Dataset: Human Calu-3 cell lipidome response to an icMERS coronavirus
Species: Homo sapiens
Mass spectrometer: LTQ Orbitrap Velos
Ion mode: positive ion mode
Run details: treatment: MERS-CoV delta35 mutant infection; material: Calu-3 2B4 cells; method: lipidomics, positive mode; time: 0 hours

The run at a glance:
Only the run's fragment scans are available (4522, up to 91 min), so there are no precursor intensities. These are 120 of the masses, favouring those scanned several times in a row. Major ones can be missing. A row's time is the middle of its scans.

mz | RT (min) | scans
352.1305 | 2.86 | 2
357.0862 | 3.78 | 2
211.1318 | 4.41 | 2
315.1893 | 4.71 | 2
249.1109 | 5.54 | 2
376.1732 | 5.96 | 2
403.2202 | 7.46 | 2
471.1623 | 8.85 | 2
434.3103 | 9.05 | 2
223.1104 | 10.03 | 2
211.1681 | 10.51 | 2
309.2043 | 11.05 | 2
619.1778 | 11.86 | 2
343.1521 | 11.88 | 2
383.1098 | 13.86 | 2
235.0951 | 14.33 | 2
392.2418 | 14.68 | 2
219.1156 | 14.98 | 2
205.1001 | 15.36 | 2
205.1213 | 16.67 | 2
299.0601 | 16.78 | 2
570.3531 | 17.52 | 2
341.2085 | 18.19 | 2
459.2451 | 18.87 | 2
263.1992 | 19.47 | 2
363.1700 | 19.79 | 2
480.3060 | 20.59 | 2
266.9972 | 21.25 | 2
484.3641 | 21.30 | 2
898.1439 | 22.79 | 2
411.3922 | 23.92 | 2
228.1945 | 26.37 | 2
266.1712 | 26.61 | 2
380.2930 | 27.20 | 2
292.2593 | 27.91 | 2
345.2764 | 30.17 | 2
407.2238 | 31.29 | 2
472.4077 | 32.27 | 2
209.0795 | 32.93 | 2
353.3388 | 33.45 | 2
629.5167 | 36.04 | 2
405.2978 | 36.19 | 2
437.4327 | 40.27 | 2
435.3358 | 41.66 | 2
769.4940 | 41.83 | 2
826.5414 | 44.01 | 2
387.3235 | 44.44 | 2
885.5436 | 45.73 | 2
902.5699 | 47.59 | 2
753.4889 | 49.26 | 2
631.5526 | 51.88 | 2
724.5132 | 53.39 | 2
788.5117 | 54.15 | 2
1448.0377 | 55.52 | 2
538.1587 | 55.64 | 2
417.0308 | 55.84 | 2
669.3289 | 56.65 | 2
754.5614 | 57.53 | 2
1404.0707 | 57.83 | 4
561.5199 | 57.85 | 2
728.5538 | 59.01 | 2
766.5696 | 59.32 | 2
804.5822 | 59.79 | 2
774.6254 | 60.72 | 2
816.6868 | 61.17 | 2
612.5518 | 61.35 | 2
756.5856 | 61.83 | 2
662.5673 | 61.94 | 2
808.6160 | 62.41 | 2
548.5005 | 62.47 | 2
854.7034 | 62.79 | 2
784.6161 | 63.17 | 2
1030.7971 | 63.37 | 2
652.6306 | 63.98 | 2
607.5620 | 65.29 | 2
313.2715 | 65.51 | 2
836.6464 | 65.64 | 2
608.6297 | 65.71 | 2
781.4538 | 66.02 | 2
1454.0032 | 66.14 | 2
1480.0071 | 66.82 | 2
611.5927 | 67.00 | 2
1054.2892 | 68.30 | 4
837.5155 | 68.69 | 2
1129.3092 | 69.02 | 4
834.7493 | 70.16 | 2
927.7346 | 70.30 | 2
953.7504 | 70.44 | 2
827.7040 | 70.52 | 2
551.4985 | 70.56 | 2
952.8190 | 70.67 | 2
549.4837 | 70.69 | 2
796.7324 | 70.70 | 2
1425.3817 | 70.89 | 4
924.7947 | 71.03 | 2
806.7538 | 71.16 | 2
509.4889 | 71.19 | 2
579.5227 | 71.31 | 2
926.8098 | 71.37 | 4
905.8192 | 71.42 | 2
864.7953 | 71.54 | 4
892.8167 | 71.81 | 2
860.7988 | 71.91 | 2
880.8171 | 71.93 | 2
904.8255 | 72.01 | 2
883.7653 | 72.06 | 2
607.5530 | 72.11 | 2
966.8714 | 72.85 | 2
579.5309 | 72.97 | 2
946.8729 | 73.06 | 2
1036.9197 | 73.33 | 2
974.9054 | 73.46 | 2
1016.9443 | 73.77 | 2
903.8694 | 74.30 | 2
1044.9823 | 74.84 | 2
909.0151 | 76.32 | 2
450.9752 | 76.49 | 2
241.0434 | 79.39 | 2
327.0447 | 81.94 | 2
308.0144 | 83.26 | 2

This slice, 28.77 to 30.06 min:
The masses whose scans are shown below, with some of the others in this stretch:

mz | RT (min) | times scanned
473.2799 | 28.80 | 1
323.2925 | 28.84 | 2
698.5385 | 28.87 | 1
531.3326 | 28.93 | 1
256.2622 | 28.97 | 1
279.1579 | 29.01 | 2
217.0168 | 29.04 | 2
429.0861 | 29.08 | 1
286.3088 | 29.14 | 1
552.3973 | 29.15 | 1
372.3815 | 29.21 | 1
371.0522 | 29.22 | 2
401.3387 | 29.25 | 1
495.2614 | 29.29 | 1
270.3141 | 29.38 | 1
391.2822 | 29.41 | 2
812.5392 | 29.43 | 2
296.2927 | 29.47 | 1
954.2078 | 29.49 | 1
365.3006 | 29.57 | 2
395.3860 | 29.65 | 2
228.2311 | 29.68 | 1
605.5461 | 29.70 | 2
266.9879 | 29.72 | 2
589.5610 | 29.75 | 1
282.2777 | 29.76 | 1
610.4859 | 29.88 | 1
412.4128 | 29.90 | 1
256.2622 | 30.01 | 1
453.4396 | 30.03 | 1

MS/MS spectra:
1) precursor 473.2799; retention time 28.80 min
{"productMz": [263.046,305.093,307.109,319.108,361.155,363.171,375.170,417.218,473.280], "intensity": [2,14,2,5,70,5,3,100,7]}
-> Ion C28H42O4P+, likely [M+H]+ of C28H41O4P; structure open. Confidence 0.92. Likely class: Organic phosphoric acids and derivatives.
Possible structures for C28H41O4P [M+H]+ (probability): CC(C)(C)c1cc2c(c(C(C)(C)C)c1)OP(=O)(O)Oc1c-2cc(C(C)(C)C)cc1C(C)(C)C (0.49) | CCCc1cc2c(c(C(C)(C)C)c1)OP(=O)(O)Oc1c(cc(CCC)cc1C(C)(C)C)CC2 (0.03) | something else (0.48)
Peak formulas, by exact mass: 473.280 precursor | 417.218 C24H34O4P+ loss of C4H8 | 363.171 C20H28O4P+ loss of C8H14 | 361.155 C20H26O4P+ loss of C8H16 | 319.108 C17H20O4P+ loss of C11H22 | 305.093 C16H18O4P+ loss of C12H24

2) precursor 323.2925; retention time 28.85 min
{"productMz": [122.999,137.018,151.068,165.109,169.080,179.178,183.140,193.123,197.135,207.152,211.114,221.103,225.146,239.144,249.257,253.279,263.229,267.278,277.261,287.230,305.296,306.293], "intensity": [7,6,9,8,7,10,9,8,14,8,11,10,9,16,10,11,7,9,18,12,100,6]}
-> The ion is C21H39O2+. A better scan would help confirm this. Much of the strong signal is not assigned to this ion.

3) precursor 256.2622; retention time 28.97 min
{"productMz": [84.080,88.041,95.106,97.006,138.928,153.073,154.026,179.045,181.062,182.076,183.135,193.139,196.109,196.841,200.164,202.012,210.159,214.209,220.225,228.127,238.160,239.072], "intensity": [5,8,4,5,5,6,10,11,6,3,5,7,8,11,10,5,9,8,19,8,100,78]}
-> Best ion formula, uncertain: C16H34NO+. A better scan would help confirm this. Much of the strong signal is not assigned to this ion.

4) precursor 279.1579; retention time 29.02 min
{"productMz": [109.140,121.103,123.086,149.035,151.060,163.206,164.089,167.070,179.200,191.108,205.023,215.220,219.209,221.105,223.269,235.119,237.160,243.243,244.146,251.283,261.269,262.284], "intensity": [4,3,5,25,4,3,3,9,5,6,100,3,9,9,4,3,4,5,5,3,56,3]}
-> The ion is C16H23O4+. A better scan would help confirm this. Much of the strong signal is not assigned to this ion.

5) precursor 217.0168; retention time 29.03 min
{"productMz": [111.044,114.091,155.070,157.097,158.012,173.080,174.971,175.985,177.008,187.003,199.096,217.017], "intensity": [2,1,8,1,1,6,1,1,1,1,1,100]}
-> Losses from the precursor: C3H6 to 174.971. By mass alone: 111.044 C6H7O2+. No confident formula. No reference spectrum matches.

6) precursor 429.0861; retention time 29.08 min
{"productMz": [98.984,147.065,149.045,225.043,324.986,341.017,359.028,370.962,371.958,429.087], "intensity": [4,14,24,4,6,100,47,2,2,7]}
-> Likely siloxane background ion. Confidence 0.95.

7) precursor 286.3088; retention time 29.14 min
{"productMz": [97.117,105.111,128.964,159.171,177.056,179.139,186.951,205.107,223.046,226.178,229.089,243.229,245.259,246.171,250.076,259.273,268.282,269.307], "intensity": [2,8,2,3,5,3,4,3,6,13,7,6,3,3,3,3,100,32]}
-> Best ion formula, uncertain: C18H40NO+. Much of the strong signal is not assigned to this ion.

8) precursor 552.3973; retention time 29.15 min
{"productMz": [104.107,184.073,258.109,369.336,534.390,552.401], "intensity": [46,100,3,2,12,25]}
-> LPC 20:0, C28H58NO7P, [M+H]+; lysophosphatidylcholine by its class-specific fragments. The spectrum gives chain length, not branching or attachment site.
Peak formulas, by exact mass: 552.401 precursor | 534.390 C28H57NO6P+ loss of H2O | 184.073 C5H15NO4P+ | 104.107 C5H14NO+

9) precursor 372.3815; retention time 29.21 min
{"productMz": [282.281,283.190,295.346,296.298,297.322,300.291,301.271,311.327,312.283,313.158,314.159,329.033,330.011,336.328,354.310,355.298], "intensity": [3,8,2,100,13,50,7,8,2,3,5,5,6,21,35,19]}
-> Best ion formula, uncertain: C23H50NO2+. A better scan would help confirm this.

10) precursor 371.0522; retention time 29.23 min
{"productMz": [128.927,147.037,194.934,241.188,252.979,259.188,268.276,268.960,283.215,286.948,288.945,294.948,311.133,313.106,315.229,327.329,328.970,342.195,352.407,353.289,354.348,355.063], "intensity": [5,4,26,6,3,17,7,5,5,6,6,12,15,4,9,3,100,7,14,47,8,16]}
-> Likely metal adduct ion. A better scan would help confirm this. Confidence 0.76.

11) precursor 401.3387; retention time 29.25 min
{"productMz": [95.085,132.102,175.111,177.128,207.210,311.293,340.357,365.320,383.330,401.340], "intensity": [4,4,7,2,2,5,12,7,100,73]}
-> The ion is C27H45O2+. Confidence 1.00. Likely class: Steroids and steroid derivatives.
Peak formulas, by exact mass: 401.340 precursor | 383.330 C27H43O+ loss of H2O | 365.320 C27H41+ loss of 2 H2O | 311.293 C20H39O2+ loss of C7H6 | 175.111 C12H15O+

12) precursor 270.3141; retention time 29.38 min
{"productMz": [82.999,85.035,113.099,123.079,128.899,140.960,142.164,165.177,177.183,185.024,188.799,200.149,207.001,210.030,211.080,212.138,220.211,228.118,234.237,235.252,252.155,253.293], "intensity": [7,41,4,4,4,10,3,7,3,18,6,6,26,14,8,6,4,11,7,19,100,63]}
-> Best ion formula, uncertain: C18H40N+. Much of the strong signal is not assigned to this ion.

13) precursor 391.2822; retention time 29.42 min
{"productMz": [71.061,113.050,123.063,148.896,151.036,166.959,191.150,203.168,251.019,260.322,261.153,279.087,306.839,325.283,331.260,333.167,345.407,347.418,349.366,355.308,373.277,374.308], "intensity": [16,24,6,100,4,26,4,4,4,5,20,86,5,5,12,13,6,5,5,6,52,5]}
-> Best ion formula, uncertain: C24H39O4+. Much of the strong signal is not assigned to this ion.

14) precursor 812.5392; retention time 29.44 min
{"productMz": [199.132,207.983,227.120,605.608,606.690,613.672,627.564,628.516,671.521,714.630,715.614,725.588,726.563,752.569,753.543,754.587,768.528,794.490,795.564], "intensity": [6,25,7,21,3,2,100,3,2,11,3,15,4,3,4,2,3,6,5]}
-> Best ion formula, uncertain: C44H79NO10P+.
Peak formulas, by exact mass: 753.543 C43H78O8P+ loss of CHNO2 | 199.132 C11H19O3+

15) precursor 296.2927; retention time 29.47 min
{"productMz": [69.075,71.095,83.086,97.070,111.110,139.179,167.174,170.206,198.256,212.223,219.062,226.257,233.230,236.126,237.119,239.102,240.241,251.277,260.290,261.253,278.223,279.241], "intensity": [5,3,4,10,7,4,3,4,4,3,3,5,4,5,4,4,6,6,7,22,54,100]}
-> The ion is C19H38NO+. A better scan would help confirm this. Much of the strong signal is not assigned to this ion.

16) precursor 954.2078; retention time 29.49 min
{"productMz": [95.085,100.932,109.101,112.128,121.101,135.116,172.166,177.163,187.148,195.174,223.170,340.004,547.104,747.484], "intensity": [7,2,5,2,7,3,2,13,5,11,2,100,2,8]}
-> By mass alone: 121.101 C9H13+, 109.101 C8H13+, 95.085 C7H11+. No confident formula. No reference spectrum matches.

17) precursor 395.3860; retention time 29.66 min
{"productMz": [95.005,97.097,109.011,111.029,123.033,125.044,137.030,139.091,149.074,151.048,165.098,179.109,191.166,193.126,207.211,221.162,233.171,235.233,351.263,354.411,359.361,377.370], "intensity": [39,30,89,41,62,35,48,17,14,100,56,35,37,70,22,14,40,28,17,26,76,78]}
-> Best ion formula, uncertain: C26H51O2+. Much of the strong signal is not assigned to this ion.

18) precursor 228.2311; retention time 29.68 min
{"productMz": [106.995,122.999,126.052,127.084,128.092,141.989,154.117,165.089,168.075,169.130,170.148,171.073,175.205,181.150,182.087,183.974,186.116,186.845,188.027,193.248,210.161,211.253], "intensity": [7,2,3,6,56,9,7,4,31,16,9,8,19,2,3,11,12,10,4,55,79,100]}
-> Best ion formula, uncertain: C14H30NO+. A better scan would help confirm this. Much of the strong signal is not assigned to this ion.

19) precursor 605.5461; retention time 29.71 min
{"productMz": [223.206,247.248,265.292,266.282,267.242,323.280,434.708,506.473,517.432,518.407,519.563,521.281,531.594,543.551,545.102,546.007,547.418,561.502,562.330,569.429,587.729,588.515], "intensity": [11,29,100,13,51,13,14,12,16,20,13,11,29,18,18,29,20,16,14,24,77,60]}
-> The ion is C39H73O4+. A better scan would help confirm this.

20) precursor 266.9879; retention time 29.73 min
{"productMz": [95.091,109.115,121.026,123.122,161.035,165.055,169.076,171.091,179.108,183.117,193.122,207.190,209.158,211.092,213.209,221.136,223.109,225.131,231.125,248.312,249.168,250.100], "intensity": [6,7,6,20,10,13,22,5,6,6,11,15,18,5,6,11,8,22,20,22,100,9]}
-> Likely inorganic or metal-containing ion. A better scan would help confirm this. Confidence 0.78.

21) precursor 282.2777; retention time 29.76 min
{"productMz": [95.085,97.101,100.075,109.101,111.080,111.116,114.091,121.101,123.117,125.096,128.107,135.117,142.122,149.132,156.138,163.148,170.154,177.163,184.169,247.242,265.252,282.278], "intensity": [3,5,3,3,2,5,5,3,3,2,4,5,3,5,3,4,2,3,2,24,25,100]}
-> A weak lead: FA 18:1 amide, C18H35NO, [M+H]+. Confidence 0.61.
Peak formulas, by exact mass: 282.278 precursor | 265.252 C18H33O+ loss of NH3 | 247.242 C18H31+ loss of H2O + NH3 | 184.169 C11H22NO+ loss of C7H14 | 170.154 C10H20NO+ loss of C8H16 | 156.138 C9H18NO+ loss of C9H18 | 149.132 C11H17+ | 142.122 C8H16NO+ loss of C10H20 | 135.117 C10H15+ | 128.107 C7H14NO+ loss of C11H22 | 125.096 C8H13O+ loss of C10H23N | 123.117 C9H15+ loss of C9H21NO | 121.101 C9H13+ | 114.091 C6H12NO+ loss of C12H24 | 111.116 C8H15+ loss of C10H21NO | 111.080 C7H11O+ loss of C11H25N | 109.101 C8H13+ loss of C10H23NO | 100.075 C5H10NO+ loss of C13H26 | 97.101 C7H13+ loss of C11H23NO | 95.085 C7H11+ loss of C11H25NO

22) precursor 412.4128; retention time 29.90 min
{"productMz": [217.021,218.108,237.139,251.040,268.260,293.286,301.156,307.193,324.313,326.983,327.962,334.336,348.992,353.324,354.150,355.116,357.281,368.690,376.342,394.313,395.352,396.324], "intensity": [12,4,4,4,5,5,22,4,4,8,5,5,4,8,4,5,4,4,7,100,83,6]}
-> Best ion formula, uncertain: C26H54NO2+. A better scan would help confirm this. Much of the strong signal is not assigned to this ion.

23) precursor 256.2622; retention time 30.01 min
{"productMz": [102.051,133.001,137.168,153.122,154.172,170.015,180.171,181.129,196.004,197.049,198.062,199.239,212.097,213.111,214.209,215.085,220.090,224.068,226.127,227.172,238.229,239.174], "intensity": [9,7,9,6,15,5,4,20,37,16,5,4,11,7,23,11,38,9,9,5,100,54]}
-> Best ion formula, uncertain: C16H34NO+. Much of the strong signal is not assigned to this ion.

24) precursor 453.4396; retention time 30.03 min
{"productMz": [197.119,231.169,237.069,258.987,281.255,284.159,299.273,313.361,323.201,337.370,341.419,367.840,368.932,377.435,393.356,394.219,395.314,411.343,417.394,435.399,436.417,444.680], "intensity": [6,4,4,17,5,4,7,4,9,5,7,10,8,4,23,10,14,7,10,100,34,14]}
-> Best ion formula, uncertain: C28H57N2O2+. A better scan would help confirm this. Much of the strong signal is not assigned to this ion.

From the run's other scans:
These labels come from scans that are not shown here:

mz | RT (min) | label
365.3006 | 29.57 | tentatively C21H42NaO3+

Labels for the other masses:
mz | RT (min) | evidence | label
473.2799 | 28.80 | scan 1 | probably C28H41O4P [M+H]+
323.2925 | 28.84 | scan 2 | probably C21H39O2+ (the spectrum may be mixed)
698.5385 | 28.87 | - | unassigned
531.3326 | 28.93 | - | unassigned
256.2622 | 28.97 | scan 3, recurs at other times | tentatively C16H34NO+ (the spectrum may be mixed) (perhaps background, or a peak's tail)
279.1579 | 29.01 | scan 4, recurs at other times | probably C16H23O4+ (the spectrum may be mixed) (perhaps background, or a peak's tail)
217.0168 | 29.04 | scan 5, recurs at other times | unassigned (perhaps background, or a peak's tail)
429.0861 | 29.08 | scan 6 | probably a siloxane background ion
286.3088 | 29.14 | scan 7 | tentatively C18H40NO+ (the spectrum may be mixed)
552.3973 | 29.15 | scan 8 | LPC 20:0, C28H58NO7P [M+H]+
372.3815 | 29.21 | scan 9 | tentatively C23H50NO2+
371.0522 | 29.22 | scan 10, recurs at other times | probably a metal adduct ion (perhaps background, or a peak's tail)
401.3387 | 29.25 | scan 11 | C27H45O2+
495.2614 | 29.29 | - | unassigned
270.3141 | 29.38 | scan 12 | tentatively C18H40N+ (the spectrum may be mixed)
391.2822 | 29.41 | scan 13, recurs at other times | tentatively C24H39O4+ (the spectrum may be mixed) (perhaps background, or a peak's tail)
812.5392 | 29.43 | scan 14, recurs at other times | tentatively C44H79NO10P+ (perhaps background, or a peak's tail)
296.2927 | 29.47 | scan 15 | probably C19H38NO+ (the spectrum may be mixed)
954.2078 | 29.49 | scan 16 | unassigned
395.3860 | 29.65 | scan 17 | tentatively C26H51O2+ (the spectrum may be mixed)
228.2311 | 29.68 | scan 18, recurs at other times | tentatively C14H30NO+ (the spectrum may be mixed) (perhaps background, or a peak's tail)
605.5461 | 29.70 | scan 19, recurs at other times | probably C39H73O4+ (perhaps background, or a peak's tail)
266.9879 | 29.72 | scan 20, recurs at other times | probably an inorganic or metal-containing ion (perhaps background, or a peak's tail)
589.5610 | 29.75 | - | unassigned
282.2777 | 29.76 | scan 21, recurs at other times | tentatively FA 18:1 amide, C18H35NO [M+H]+, usually a lab contaminant (perhaps background, or a peak's tail)
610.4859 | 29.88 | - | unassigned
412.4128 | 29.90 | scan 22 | tentatively C26H54NO2+ (the spectrum may be mixed)
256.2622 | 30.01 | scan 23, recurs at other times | tentatively C16H34NO+ (the spectrum may be mixed) (perhaps background, or a peak's tail)
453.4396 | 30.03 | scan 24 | tentatively C28H57N2O2+ (the spectrum may be mixed)